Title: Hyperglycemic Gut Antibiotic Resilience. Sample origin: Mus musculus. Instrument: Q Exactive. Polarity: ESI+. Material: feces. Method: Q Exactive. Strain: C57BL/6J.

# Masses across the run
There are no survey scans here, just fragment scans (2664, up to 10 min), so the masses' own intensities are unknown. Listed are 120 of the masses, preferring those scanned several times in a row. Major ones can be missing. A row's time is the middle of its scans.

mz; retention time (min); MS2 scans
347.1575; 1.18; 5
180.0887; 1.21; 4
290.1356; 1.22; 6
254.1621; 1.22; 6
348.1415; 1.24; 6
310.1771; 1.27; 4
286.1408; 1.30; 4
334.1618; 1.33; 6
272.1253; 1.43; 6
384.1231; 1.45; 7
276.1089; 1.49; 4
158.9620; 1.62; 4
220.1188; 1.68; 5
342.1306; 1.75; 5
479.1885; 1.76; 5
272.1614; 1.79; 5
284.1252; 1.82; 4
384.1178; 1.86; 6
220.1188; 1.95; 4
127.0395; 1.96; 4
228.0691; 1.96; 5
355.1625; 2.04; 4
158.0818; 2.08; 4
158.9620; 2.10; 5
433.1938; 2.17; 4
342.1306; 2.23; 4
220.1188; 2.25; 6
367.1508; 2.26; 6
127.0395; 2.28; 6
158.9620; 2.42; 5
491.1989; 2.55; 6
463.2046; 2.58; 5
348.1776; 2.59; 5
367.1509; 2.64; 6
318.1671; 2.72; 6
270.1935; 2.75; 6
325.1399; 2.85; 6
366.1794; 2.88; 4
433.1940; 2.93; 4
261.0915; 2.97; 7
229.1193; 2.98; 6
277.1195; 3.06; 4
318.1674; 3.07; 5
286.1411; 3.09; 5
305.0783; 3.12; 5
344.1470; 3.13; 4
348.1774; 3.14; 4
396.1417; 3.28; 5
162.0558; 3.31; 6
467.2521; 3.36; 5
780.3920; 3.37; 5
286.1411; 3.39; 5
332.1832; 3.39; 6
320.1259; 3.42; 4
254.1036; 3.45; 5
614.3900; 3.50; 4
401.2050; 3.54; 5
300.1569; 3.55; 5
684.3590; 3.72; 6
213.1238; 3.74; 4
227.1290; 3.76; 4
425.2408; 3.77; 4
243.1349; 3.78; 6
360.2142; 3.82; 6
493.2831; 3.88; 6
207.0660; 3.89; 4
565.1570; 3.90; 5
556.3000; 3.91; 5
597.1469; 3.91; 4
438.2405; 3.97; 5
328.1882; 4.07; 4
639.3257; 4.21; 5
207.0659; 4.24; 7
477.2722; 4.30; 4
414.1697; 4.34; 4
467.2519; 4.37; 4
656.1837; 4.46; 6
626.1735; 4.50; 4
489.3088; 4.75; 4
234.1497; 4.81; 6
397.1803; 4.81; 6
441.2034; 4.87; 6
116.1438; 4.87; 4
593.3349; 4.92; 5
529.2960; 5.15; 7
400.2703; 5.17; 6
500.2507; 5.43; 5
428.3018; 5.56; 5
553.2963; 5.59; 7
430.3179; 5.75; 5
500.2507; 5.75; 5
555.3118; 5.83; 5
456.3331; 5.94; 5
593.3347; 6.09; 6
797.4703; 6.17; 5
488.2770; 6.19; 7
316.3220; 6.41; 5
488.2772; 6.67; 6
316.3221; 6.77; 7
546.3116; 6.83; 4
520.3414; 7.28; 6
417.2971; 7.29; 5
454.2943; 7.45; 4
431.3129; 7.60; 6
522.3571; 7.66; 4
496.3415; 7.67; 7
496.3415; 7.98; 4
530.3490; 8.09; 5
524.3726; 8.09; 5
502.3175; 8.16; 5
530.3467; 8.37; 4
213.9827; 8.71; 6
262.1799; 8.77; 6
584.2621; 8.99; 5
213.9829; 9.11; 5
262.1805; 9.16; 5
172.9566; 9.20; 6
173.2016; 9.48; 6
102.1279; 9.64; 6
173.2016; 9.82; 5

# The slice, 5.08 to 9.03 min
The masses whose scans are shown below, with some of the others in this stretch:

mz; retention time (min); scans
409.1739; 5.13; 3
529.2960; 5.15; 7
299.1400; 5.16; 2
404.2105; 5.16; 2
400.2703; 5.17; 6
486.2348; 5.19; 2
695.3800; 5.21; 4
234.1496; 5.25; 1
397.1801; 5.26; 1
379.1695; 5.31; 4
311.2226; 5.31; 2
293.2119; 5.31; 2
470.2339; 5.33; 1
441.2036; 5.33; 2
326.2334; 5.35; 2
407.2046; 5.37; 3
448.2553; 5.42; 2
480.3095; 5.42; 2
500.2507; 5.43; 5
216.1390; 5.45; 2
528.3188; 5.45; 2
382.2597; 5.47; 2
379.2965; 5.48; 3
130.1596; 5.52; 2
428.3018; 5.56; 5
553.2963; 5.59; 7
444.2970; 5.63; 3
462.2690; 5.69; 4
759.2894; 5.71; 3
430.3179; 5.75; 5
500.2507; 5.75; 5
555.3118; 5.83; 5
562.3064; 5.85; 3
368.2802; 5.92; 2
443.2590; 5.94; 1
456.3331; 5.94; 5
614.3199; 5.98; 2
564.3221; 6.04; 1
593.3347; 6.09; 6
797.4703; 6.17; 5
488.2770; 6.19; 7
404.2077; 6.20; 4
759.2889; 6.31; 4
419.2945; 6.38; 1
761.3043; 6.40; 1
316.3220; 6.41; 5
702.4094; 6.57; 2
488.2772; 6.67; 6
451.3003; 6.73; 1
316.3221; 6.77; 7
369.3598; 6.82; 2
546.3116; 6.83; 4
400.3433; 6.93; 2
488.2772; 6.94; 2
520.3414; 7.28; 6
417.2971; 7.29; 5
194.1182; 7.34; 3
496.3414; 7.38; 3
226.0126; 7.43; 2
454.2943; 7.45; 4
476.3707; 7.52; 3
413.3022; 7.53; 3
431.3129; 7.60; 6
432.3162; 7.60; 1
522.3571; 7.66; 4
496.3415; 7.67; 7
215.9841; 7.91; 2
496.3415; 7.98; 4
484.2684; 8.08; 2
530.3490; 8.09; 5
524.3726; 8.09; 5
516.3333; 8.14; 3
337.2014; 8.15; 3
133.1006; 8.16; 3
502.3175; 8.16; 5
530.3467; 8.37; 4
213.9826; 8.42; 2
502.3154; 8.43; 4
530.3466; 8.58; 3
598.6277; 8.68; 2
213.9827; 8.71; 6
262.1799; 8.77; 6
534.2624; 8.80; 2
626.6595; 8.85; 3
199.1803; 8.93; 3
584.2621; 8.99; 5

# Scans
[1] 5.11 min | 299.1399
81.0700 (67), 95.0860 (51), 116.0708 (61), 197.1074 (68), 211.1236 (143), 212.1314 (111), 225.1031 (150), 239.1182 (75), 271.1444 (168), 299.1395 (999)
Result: Ion C17H19N2O3+, likely [M+H]+ of C17H18N2O3; structure open. Estimated probability 0.91.
Peak formulas, by exact mass:
- 81.0700 C6H9+
- 95.0860 C7H11+
- 116.0708 C5H10NO2+ (C12H9NO lost)
- 197.1074 C13H13N2+ (C4H6O3 lost)
- 211.1236 C14H15N2+ (C3H4O3 lost)
- 212.1314 C14H16N2+•
- 225.1031 C14H13N2O+ (C3H6O2 lost)
- 239.1182 C15H15N2O+ (C2H4O2 lost)
- 271.1444 C16H19N2O2+ (CO lost)
- 299.1395 precursor

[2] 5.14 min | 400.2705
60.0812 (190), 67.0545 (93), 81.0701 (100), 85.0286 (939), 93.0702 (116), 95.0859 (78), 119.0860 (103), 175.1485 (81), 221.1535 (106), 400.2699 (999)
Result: [M+H]+ of CAR 14:2;O2, C21H37NO6 (rule-based lipid annotation). Only the carbons, unsaturation and extra oxygens of the chain are known.
Peak formulas, by exact mass:
- 60.0812 C3H10N+
- 67.0545 C5H7+
- 81.0701 C6H9+
- 85.0286 C4H5O2+
- 93.0702 C7H9+
- 95.0859 C7H11+
- 119.0860 C9H11+
- 175.1485 C13H19+
- 221.1535 C14H21O2+ (C7H17NO4 lost)
- 400.2699 precursor

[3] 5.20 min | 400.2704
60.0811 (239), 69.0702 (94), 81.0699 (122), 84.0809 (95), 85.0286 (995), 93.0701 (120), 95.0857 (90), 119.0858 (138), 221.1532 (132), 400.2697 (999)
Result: CAR 14:2;O2, C21H37NO6, [M+H]+; acylcarnitine by its class-specific fragments. Only the carbons, unsaturation and extra oxygens of the chain are known.
Peak formulas, by exact mass:
- 60.0811 C3H10N+
- 69.0702 C5H9+
- 81.0699 C6H9+
- 84.0809 C5H10N+
- 85.0286 C4H5O2+
- 93.0701 C7H9+
- 95.0857 C7H11+
- 119.0858 C9H11+
- 221.1532 C14H21O2+ (C7H17NO4 lost)
- 400.2697 precursor

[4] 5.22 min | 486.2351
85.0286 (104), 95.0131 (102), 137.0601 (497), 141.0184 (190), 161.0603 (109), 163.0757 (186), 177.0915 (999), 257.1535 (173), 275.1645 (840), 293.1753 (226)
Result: Ion C23H36NO10+, likely [M+NH4]+ of C23H32O10; structure open. Estimated probability 0.97.
Peak formulas, by exact mass:
- 85.0286 C4H5O2+
- 95.0131 C5H3O2+
- 137.0601 C8H9O2+
- 141.0184 C6H5O4+
- 161.0603 C10H9O2+
- 163.0757 C10H11O2+
- 177.0915 C11H13O2+
- 257.1535 C17H21O2+
- 275.1645 C17H23O3+
- 293.1753 C17H25O4+ (C6H11NO6 lost)

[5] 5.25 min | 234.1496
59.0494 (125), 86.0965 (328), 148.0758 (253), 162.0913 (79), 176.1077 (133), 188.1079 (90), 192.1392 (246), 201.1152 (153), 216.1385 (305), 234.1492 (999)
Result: The ion is C14H20NO2+. Estimated probability 0.93.
Peak formulas, by exact mass:
- 59.0494 C3H7O+ (C11H13NO lost)
- 86.0965 C5H12N+ (C9H8O2 lost)
- 148.0758 C9H10NO+ (C5H10O lost)
- 162.0913 C10H12NO+ (C4H8O lost)
- 176.1077 C11H14NO+ (C3H6O lost)
- 188.1079 C12H14NO+ (C2H6O lost)
- 192.1392 C12H18NO+ (C2H2O lost)
- 201.1152 C13H15NO+•
- 216.1385 C14H18NO+ (H2O lost)
- 234.1492 precursor

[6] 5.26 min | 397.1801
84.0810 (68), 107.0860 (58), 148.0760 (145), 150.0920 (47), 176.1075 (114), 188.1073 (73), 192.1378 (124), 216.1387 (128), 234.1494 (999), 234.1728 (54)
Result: Tentative composition C19H29N2O5S+. Estimated probability 0.56.
Peak formulas, by exact mass:
- 84.0810 C5H10N+
- 107.0860 C8H11+
- 148.0760 C9H10NO+
- 150.0920 C9H12NO+
- 176.1075 C11H14NO+
- 188.1073 C12H14NO+
- 192.1378 C12H18NO+
- 216.1387 C14H18NO+ (C5H11NO4S lost)
- 234.1494 C14H20NO2+ (C5H9NO3S lost)

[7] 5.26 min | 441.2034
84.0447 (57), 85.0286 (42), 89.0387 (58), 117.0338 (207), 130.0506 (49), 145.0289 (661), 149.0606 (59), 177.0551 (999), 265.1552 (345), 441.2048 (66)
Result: Level 3: C24H28N2O6 | [M+H]+ | Diferuloyl putrescine or isomer | COc1cc(C=CC(=O)NCCCCNC(=O)C=Cc2ccc(O)c(OC)c2)ccc1O. Class: Benzenoids > Phenols.
Peak formulas, by exact mass:
- 117.0338 C8H5O+
- 145.0289 C9H5O2+
- 149.0606 C9H9O2+
- 177.0551 C10H9O3+
- 265.1552 C14H21N2O3+ (C10H8O3 lost)
- 441.2048 precursor

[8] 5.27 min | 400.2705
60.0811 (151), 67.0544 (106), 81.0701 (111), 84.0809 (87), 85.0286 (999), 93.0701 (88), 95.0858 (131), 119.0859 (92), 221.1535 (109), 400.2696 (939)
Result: acylcarnitine; CAR 14:2;O2; C21H37NO6; [M+H]+.
Peak formulas, by exact mass:
- 60.0811 C3H10N+
- 67.0544 C5H7+
- 81.0701 C6H9+
- 84.0809 C5H10N+
- 85.0286 C4H5O2+
- 93.0701 C7H9+
- 95.0858 C7H11+
- 119.0859 C9H11+
- 221.1535 C14H21O2+ (C7H17NO4 lost)
- 400.2696 precursor

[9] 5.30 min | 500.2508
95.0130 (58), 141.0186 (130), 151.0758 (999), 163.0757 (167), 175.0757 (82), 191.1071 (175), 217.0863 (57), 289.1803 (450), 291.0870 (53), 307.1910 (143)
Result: Ion C24H38NO10+, likely [M+NH4]+ of C24H34O10; structure open. Estimated probability 0.97.
Peak formulas, by exact mass:
- 95.0130 C5H3O2+
- 141.0186 C6H5O4+
- 151.0758 C9H11O2+
- 163.0757 C10H11O2+
- 175.0757 C11H11O2+
- 191.1071 C12H15O2+
- 217.0863 C13H13O3+
- 289.1803 C18H25O3+
- 307.1910 C18H27O4+ (C6H11NO6 lost)

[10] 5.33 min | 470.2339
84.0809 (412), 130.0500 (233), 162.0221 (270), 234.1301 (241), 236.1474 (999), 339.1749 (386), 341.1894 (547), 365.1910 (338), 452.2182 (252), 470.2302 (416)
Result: Tentative composition C22H36N3O6S+. Estimated probability 0.69.
Peak formulas, by exact mass:
- 84.0809 C5H10N+
- 130.0500 C5H8NO3+
- 162.0221 C5H8NO3S+
- 236.1474 C14H22NS+
- 339.1749 C17H27N2O3S+ (C5H9NO3 lost)
- 341.1894 C17H29N2O3S+ (C5H7NO3 lost)
- 365.1910 C19H29N2O3S+ (C3H7NO3 lost)
- 470.2302 precursor

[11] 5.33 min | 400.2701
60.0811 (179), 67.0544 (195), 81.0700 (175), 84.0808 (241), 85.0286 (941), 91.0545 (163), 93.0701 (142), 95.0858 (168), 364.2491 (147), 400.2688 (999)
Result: [M+H]+ of CAR 14:2;O2, C21H37NO6 (rule-based lipid annotation).
Peak formulas, by exact mass:
- 60.0811 C3H10N+
- 67.0544 C5H7+
- 81.0700 C6H9+
- 84.0808 C5H10N+
- 85.0286 C4H5O2+
- 91.0545 C7H7+
- 93.0701 C7H9+
- 95.0858 C7H11+
- 364.2491 C21H34NO4+ (2 H2O lost)
- 400.2688 precursor

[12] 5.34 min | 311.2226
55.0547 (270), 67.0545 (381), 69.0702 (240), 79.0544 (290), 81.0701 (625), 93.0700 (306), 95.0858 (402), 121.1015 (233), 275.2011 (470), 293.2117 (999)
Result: The ion is C18H31O4+. Estimated probability 1.00. Likely class: Fatty Acyls.
Peak formulas, by exact mass:
- 55.0547 C4H7+
- 67.0545 C5H7+
- 69.0702 C5H9+
- 79.0544 C6H7+
- 81.0701 C6H9+
- 93.0700 C7H9+
- 95.0858 C7H11+
- 121.1015 C9H13+ (C9H18O4 lost)
- 275.2011 C18H27O2+ (2 H2O lost)
- 293.2117 C18H29O3+ (H2O lost)

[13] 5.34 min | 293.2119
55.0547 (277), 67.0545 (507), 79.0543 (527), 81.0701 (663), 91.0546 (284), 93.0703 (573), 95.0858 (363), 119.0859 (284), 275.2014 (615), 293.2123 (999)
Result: The ion is C18H29O3+. Estimated probability 1.00. Likely class: Fatty Acyls.
Peak formulas, by exact mass:
- 55.0547 C4H7+
- 67.0545 C5H7+
- 79.0543 C6H7+
- 81.0701 C6H9+
- 91.0546 C7H7+
- 93.0703 C7H9+
- 95.0858 C7H11+ (C11H18O3 lost)
- 119.0859 C9H11+ (C9H18O3 lost)
- 275.2014 C18H27O2+ (H2O lost)
- 293.2123 precursor

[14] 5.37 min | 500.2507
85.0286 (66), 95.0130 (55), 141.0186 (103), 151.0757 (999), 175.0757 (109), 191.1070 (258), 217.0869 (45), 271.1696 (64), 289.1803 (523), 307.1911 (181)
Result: Ion C24H38NO10+, likely [M+NH4]+ of C24H34O10; structure open. Estimated probability 0.98.
Peak formulas, by exact mass:
- 85.0286 C4H5O2+
- 95.0130 C5H3O2+
- 141.0186 C6H5O4+
- 151.0757 C9H11O2+
- 175.0757 C11H11O2+
- 191.1070 C12H15O2+
- 217.0869 C13H13O3+
- 271.1696 C18H23O2+
- 289.1803 C18H25O3+
- 307.1911 C18H27O4+ (C6H11NO6 lost)

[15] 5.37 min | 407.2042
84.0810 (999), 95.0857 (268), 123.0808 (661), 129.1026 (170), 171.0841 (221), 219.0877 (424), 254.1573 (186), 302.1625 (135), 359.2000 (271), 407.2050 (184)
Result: Ion C18H35N2O4S2+, likely [M+H]+ of C18H34N2O4S2; structure open. Estimated probability 0.93. Likely class: Carboxylic acids and derivatives.
Chance of each structure for C18H34N2O4S2 [M+H]+:
- CSCCC(CCCCC(=O)NCCCCC(NC(C)=O)C(=O)O)SC (in silico): 0.12
- something else: 0.88
Peak formulas, by exact mass:
- 84.0810 C5H10N+
- 95.0857 C7H11+
- 123.0808 C8H11O+
- 129.1026 C6H13N2O+
- 171.0841 C9H15OS+
- 219.0877 C10H19OS2+ (C8H16N2O3 lost)
- 254.1573 C14H24NOS+ (C4H11NO3S lost)
- 302.1625 C15H28NOS2+ (C3H7NO3 lost)
- 359.2000 C17H31N2O4S+ (CH4S lost)
- 407.2050 precursor

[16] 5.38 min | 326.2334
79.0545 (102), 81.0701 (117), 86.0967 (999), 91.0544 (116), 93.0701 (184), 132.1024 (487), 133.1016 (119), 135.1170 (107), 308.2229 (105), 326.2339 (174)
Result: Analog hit: JA-L-Ile | CCC=CCC1C(=O)CCC1CC(=O)NC(C(=O)O)C(C)CC | [M+H]+ | delta +2.0157 | +H2. 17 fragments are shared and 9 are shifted. So [M+H]+ of C18H31NO4. The link is tentative.
Peak formulas, by exact mass:
- 79.0545 C6H7+
- 81.0701 C6H9+
- 86.0967 C5H12N+
- 91.0544 C7H7+
- 93.0701 C7H9+
- 132.1024 C6H14NO2+ (C12H18O2 lost)
- 133.1016 C10H13+ (C8H19NO4 lost)
- 135.1170 C10H15+ (C8H17NO4 lost)
- 308.2229 C18H30NO3+ (H2O lost)
- 326.2339 precursor

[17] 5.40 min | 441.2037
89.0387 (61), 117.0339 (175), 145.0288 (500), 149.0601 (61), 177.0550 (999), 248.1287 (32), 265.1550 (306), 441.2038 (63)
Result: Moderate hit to Diferuloyl putrescine, COc1cc(C=CC(=O)NCCCCNC(=O)C=Cc2ccc(O)c(OC)c2)ccc1O; C24H28N2O6 as [M+H]+. The formula is firmer than the structure. Class: Phenols.
Peak formulas, by exact mass:
- 117.0339 C8H5O+
- 145.0288 C9H5O2+
- 149.0601 C9H9O2+
- 177.0550 C10H9O3+
- 248.1287 C14H18NO3+ (C10H11NO3 lost)
- 265.1550 C14H21N2O3+ (C10H8O3 lost)
- 441.2038 precursor

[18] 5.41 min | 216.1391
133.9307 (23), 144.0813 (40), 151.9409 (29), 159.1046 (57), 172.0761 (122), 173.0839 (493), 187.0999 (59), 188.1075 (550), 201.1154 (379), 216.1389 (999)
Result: The ion is C14H18NO+. Estimated probability 1.00.
Peak formulas, by exact mass:
- 144.0813 C10H10N+ (C4H8O lost)
- 159.1046 C11H13N+•
- 172.0761 C11H10NO+ (C3H8 lost)
- 173.0839 C11H11NO+•
- 187.0999 C12H13NO+•
- 188.1075 C12H14NO+ (C2H4 lost)
- 201.1154 C13H15NO+•
- 216.1389 precursor

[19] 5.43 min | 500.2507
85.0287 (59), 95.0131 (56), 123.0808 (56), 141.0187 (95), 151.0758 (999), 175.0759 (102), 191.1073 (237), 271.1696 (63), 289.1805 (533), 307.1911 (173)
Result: Ion C24H38NO10+, likely [M+NH4]+ of C24H34O10; structure open. Estimated probability 0.98.
Peak formulas, by exact mass:
- 85.0287 C4H5O2+
- 95.0131 C5H3O2+
- 123.0808 C8H11O+
- 141.0187 C6H5O4+
- 151.0758 C9H11O2+
- 175.0759 C11H11O2+
- 191.1073 C12H15O2+
- 271.1696 C18H23O2+
- 289.1805 C18H25O3+
- 307.1911 C18H27O4+ (C6H11NO6 lost)

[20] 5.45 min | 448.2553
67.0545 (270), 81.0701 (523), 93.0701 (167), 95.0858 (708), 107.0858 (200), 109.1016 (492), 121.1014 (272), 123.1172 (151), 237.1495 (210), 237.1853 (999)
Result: Ion C21H38NO9+, likely [M+NH4]+ of C21H34O9; structure open. Estimated probability 0.96.
Peak formulas, by exact mass:
- 67.0545 C5H7+
- 81.0701 C6H9+
- 93.0701 C7H9+
- 95.0858 C7H11+
- 107.0858 C8H11+
- 109.1016 C8H13+
- 121.1014 C9H13+
- 123.1172 C9H15+
- 237.1495 C14H21O3+
- 237.1853 C15H25O2+

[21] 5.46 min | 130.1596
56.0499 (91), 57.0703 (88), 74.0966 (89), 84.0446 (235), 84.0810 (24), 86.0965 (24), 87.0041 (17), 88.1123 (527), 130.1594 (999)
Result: The ion is C8H20N+. Estimated probability 1.00. Likely class: Organonitrogen compounds.
Peak formulas, by exact mass:
- 57.0703 C4H9+ (C4H11N lost)
- 74.0966 C4H12N+ (C4H8 lost)
- 86.0965 C5H12N+ (C3H8 lost)
- 88.1123 C5H14N+ (C3H6 lost)
- 130.1594 precursor

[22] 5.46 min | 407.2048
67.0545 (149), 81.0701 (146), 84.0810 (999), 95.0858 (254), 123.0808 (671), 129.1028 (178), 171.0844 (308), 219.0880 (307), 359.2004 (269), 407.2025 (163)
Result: Ion C18H35N2O4S2+, likely [M+H]+ of C18H34N2O4S2; structure open. Estimated probability 0.92. Likely class: Carboxylic acids and derivatives.
Chance of each structure for C18H34N2O4S2 [M+H]+:
- CSCCC(CCCCC(=O)NCCCCC(NC(C)=O)C(=O)O)SC (in silico): 0.12
- something else: 0.88
Peak formulas, by exact mass:
- 67.0545 C5H7+
- 81.0701 C6H9+
- 84.0810 C5H10N+
- 95.0858 C7H11+
- 123.0808 C8H11O+
- 129.1028 C6H13N2O+
- 171.0844 C9H15OS+
- 219.0880 C10H19OS2+ (C8H16N2O3 lost)
- 359.2004 C17H31N2O4S+ (CH4S lost)
- 407.2025 precursor

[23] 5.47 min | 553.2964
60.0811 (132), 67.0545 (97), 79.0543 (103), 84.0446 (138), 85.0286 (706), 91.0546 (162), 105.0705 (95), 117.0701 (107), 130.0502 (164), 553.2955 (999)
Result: The ion is C26H46N2NaO7S+. Another ion of the same compound would help confirm this. Estimated probability 0.91.
Peak formulas, by exact mass:
- 60.0811 C3H10N+
- 67.0545 C5H7+
- 79.0543 C6H7+
- 84.0446 C4H6NO+
- 85.0286 C4H5O2+
- 91.0546 C7H7+
- 105.0705 C8H9+
- 117.0701 C9H9+
- 130.0502 C5H8NO3+
- 553.2955 precursor

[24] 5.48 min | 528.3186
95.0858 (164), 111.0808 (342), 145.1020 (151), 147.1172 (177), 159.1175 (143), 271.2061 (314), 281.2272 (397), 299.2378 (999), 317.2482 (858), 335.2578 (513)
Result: Ion C27H46NO9+, likely [M+NH4]+ of C27H42O9; structure open. Estimated probability 0.98. Likely class: Steroids and steroid derivatives.
Chance of each structure for C27H42O9 [M+NH4]+:
- 17alpha-hydroxypregnanolone glucuronide, CC(=O)C1(O)CCC2C3CCC4CC(OC5OC(C(=O)O)C(O)C(O)C5O)CCC4(C)C3CCC21C: 0.10
- something else: 0.90
Peak formulas, by exact mass:
- 95.0858 C7H11+
- 111.0808 C7H11O+
- 145.1020 C11H13+
- 147.1172 C11H15+
- 159.1175 C12H15+
- 271.2061 C19H27O+
- 281.2272 C21H29+
- 299.2378 C21H31O+
- 317.2482 C21H33O2+
- 335.2578 C21H35O3+ (C6H11NO6 lost)

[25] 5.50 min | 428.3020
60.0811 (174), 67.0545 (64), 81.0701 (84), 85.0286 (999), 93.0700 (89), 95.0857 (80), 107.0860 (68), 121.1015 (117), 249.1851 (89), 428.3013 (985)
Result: Fragments are those of a acylcarnitine. Mass fits CAR 16:2;O2, C23H41NO6, as [M+H]+.
Peak formulas, by exact mass:
- 60.0811 C3H10N+
- 67.0545 C5H7+
- 81.0701 C6H9+
- 85.0286 C4H5O2+
- 93.0700 C7H9+
- 95.0857 C7H11+
- 107.0860 C8H11+
- 121.1015 C9H13+
- 249.1851 C16H25O2+ (C7H17NO4 lost)
- 428.3013 precursor

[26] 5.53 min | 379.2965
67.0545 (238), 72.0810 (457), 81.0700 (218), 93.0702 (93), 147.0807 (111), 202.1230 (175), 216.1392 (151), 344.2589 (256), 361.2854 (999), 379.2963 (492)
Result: Ion C22H39N2O3+, likely [M+H]+ of C22H38N2O3; structure open. Estimated probability 0.72.
Peak formulas, by exact mass:
- 67.0545 C5H7+
- 72.0810 C4H10N+
- 81.0700 C6H9+
- 93.0702 C7H9+
- 147.0807 C10H11O+
- 202.1230 C13H16NO+
- 344.2589 C22H34NO2+ (H2O + NH3 lost)
- 361.2854 C22H37N2O2+ (H2O lost)
- 379.2963 precursor

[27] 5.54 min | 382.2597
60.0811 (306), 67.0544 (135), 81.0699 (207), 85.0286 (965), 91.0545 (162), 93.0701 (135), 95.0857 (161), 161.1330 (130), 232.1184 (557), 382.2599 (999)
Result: Fragments are those of a acylcarnitine. Mass fits CAR 14:3;O, C21H35NO5, as [M+H]+.
Peak formulas, by exact mass:
- 60.0811 C3H10N+
- 67.0544 C5H7+
- 81.0699 C6H9+
- 85.0286 C4H5O2+
- 91.0545 C7H7+
- 93.0701 C7H9+
- 95.0857 C7H11+
- 161.1330 C12H17+
- 232.1184 C10H18NO5+ (C11H18 lost)
- 382.2599 precursor

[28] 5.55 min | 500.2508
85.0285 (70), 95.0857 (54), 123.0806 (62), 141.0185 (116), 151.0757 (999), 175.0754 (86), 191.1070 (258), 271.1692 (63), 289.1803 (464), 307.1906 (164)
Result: Ion C24H38NO10+, likely [M+NH4]+ of C24H34O10; structure open. Estimated probability 0.97.
Peak formulas, by exact mass:
- 85.0285 C4H5O2+
- 95.0857 C7H11+
- 123.0806 C8H11O+
- 141.0185 C6H5O4+
- 151.0757 C9H11O2+
- 175.0754 C11H11O2+
- 191.1070 C12H15O2+
- 271.1692 C18H23O2+
- 289.1803 C18H25O3+
- 307.1906 C18H27O4+ (C6H11NO6 lost)

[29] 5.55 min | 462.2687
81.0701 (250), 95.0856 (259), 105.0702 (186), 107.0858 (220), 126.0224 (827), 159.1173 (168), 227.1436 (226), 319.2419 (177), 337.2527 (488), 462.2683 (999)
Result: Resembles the [M+H-2H2O]+ spectrum of (((7a,12b)-7,12-dihydroxy-24-oxocholan-24-yl)amino)ethanesulfonic acid (CC(CCC(=O)NCCS(=O)(=O)O)C1CCC2C3C(O)CC4CCCCC4(C)C3CC(O)C12C, m/z 464.2829); the precursor differs by -H2. 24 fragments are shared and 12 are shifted. Ion formula C26H40NO4S+. The link is tentative.
Peak formulas, by exact mass:
- 81.0701 C6H9+
- 95.0856 C7H11+
- 105.0702 C8H9+
- 107.0858 C8H11+
- 126.0224 C2H8NO3S+
- 159.1173 C12H15+
- 227.1436 C16H19O+
- 319.2419 C24H31+
- 337.2527 C24H33O+ (C2H7NO3S lost)
- 462.2683 precursor

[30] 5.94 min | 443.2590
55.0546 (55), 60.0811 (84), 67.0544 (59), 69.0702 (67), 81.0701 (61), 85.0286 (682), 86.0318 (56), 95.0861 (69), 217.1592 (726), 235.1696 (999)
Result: Ranked ion formulas (unconfirmed): C30H35O3+, score 0.52; C22H39N2O5S+, score 0.38. Assuming C30H35O3+: fragments: 235.1696 C15H23O2+, 217.1592 C15H21O+, 95.0861 C7H11+, 85.0286 C4H5O2+, 81.0701 C6H9+, 69.0702 C5H9+, 67.0544 C5H7+, 55.0546 C4H7+.

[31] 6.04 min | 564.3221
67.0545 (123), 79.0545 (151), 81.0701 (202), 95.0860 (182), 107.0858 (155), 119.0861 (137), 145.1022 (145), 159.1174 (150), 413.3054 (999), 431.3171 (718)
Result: Ion C27H50NO9S+, likely [M+NH4]+ of C27H46O9S; structure open.

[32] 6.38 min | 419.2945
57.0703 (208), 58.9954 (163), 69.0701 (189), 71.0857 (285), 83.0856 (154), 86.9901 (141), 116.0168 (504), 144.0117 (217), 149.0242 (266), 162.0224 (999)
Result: Ranked ion formulas (unconfirmed): C21H43N2O4S+, score 0.71. If right, neutral C21H42N2O4S, [M+H]+. Assuming C21H43N2O4S+: peaks explained: 162.0224 C5H8NO3S+, 149.0242 C8H5O3+, 144.0117 C5H6NO2S+, 116.0168 C4H6NOS+, 86.9901 C3H3OS+, 83.0856 C6H11+, 71.0857 C5H11+, 69.0701 C5H9+, 58.9954 C2H3S+, 57.0703 C4H9+.

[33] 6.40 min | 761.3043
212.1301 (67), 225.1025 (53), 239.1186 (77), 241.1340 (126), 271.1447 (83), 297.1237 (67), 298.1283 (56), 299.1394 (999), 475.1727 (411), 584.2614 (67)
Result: Ion C39H45N4O12+, likely [M+H]+ of C39H44N4O12; structure open. Estimated probability 0.72.
Chance of each structure for C39H44N4O12 [M+H]+:
- Bilirubin glucuronide, C=CC1=C(C)C(=Cc2[nH]c(Cc3[nH]c(C=C4NC(=O)C(C)=C4C=C)c(C)c3CCC(=O)O)c(CCC(=O)OC3OC(C(=O)O)C(O)C(O)C3O)c2C)NC1=O: 0.27
- mono(glucosyluronic acid)bilirubin, C=CC1=C(C)C(=Cc2[nH]c(Cc3[nH]c(C=C4NC(=O)C(C)=C4C=C)c(C)c3CCC(=O)OC3OC(C(=O)O)C(O)C(O)C3O)c(CCC(=O)O)c2C)NC1=O: 0.24
- C=CC1=C(C)C(=Cc2[nH]c(Cc3[nH]c(C=C4NC(=O)C(C)=C4C=C)c(C)c3CCC(=O)OC3C(O)C(O)OC(C(=O)O)C3O)c(CCC(=O)O)c2C)NC1=O: 0.06
- C=CC1=C(C)C(=Cc2[nH]c(Cc3[nH]c(C=C4NC(=O)C(C)=C4C=C)c(C)c3CCC(=O)O)c(CCC(=O)OC3C(O)C(O)OC(C(=O)O)C3O)c2C)NC1=O: 0.06
- C=CC1=C(C)C(=Cc2[nH]c(Cc3[nH]c(C=C4NC(=O)C(C)=C4C=C)c(C)c3CCC(=O)O)c(CCC(=O)OC3C(O)OC(C(=O)O)C(O)C3O)c2C)NC1=O: 0.04
- something else: 0.33
Peak formulas, by exact mass:
- 225.1025 C14H13N2O+
- 239.1186 C15H15N2O+
- 241.1340 C15H17N2O+
- 271.1447 C16H19N2O2+
- 297.1237 C17H17N2O3+
- 298.1283 C14H20NO6+
- 299.1394 C17H19N2O3+
- 475.1727 C23H27N2O9+
- 584.2614 C30H38N3O9+ (C9H7NO3 lost)

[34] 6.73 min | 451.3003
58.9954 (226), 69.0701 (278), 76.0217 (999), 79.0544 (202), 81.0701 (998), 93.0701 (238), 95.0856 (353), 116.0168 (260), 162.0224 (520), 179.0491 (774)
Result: Ion C25H43N2O3S+, likely [M+H]+ of C25H42N2O3S; structure open. Estimated probability 0.78. Likely class: Carboxylic acids and derivatives.
Chance of each structure for C25H42N2O3S [M+H]+:
- S-[(2E,6E,10E)-geranylgeranyl]-cysteinylglycine, CC(C)=CCCC(C)=CCCC(C)=CCCC(C)=CCSCC(N)C(=O)NCC(=O)O: 0.47
- something else: 0.53
Peak formulas, by exact mass:
- 58.9954 C2H3S+
- 69.0701 C5H9+
- 76.0217 C2H6NS+
- 79.0544 C6H7+
- 81.0701 C6H9+
- 93.0701 C7H9+
- 95.0856 C7H11+
- 116.0168 C4H6NOS+
- 162.0224 C5H8NO3S+

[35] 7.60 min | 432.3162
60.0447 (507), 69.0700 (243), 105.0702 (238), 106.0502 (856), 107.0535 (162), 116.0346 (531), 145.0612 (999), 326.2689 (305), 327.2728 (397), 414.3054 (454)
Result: Ion C22H43N2O6+, likely [M+H]+ of C22H42N2O6; structure open. Estimated probability 0.85. Likely class: Carboxylic acids and derivatives. The selected precursor is its M+1 isotope peak.

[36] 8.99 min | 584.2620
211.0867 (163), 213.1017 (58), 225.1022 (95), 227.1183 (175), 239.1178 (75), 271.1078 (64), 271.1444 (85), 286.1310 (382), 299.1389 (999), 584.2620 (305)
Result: Ranked ion formulas (unconfirmed): C30H38N3O9+, score 0.14.

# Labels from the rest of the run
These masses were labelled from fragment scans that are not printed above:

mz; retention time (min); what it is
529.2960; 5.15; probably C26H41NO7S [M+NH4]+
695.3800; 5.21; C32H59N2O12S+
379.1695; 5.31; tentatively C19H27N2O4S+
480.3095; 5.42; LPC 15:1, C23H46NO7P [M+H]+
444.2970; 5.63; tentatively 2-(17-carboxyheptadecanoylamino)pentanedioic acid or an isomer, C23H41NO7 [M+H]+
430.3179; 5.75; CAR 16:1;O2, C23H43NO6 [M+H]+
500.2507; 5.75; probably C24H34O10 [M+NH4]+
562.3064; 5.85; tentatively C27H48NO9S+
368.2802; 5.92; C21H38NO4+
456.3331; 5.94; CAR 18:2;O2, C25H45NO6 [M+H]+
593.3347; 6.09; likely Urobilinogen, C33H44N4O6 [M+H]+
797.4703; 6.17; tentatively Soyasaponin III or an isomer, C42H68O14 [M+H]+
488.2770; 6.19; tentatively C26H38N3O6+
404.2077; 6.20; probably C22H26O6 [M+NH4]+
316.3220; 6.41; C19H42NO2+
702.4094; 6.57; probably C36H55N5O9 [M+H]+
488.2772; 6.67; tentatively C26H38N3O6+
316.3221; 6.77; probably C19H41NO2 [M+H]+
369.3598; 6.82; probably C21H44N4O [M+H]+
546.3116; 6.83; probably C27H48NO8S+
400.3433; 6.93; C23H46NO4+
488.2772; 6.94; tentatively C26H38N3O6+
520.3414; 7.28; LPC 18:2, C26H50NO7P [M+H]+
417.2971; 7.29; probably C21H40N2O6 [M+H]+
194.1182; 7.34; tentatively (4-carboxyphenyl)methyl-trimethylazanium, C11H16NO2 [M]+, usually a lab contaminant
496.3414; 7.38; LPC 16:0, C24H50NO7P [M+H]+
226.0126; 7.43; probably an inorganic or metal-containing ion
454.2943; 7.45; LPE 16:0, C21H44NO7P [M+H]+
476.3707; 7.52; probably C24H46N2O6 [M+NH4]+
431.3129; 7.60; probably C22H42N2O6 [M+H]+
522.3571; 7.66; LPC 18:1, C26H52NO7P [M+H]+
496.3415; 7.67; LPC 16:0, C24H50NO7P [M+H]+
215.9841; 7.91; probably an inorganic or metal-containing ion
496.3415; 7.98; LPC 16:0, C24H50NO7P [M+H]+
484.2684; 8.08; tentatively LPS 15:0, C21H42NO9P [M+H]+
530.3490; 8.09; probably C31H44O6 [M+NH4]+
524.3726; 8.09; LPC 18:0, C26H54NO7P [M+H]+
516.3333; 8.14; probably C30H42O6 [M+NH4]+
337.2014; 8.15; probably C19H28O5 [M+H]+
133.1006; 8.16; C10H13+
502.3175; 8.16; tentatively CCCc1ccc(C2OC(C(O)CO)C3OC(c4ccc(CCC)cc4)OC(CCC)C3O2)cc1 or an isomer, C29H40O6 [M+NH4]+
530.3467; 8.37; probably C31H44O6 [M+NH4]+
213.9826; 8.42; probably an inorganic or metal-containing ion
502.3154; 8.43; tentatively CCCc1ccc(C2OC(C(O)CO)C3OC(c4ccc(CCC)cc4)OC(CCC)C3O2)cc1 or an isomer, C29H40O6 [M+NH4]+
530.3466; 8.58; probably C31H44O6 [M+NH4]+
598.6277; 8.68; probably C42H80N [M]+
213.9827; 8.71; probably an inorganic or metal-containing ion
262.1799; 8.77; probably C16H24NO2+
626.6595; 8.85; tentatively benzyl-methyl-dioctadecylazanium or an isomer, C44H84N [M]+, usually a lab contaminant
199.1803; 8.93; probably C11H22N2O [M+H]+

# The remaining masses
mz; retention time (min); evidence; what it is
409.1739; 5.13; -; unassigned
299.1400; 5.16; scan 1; probably C17H18N2O3 [M+H]+
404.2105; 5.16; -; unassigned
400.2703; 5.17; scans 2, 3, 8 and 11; CAR 14:2;O2, C21H37NO6 [M+H]+
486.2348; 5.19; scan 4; probably C23H32O10 [M+NH4]+
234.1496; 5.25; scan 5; C14H20NO2+
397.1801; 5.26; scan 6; tentatively C19H29N2O5S+
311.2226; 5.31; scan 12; C18H31O4+
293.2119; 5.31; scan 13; C18H29O3+
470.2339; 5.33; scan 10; tentatively C22H36N3O6S+
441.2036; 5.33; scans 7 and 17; tentatively Diferuloyl putrescine or an isomer, C24H28N2O6 [M+H]+
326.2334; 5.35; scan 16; probably C18H31NO4 [M+H]+
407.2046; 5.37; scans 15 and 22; probably C18H34N2O4S2 [M+H]+
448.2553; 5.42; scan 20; probably C21H34O9 [M+NH4]+
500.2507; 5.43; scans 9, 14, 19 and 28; probably C24H34O10 [M+NH4]+
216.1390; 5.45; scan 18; C14H18NO+
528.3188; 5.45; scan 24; probably C27H42O9 [M+NH4]+
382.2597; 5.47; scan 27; CAR 14:3;O, C21H35NO5 [M+H]+
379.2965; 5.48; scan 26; probably C22H38N2O3 [M+H]+
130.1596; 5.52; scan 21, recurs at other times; C8H20N+ (perhaps background, or a peak's tail)
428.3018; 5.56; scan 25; CAR 16:2;O2, C23H41NO6 [M+H]+
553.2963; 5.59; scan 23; probably C26H46N2NaO7S+
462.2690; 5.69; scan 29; C26H40NO4S+
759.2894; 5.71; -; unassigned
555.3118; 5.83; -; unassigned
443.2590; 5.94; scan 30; unassigned
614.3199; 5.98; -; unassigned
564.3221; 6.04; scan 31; probably C27H46O9S [M+NH4]+
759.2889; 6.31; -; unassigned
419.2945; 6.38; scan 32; unassigned
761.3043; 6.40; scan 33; probably C39H44N4O12 [M+H]+
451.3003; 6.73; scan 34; probably C25H42N2O3S [M+H]+
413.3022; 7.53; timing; probably [M+H-H2O]+ of the molecule that gives 431.3129 (C22H42N2O6)
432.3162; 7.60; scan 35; perhaps an isotope peak of C22H43N2O6+
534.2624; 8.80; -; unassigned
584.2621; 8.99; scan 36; unassigned

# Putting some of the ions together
- At 7.60 min, 2 masses probably come from one molecule, C22H42N2O6: 431.3129 [M+H]+ and 413.3022 [M+H-H2O]+.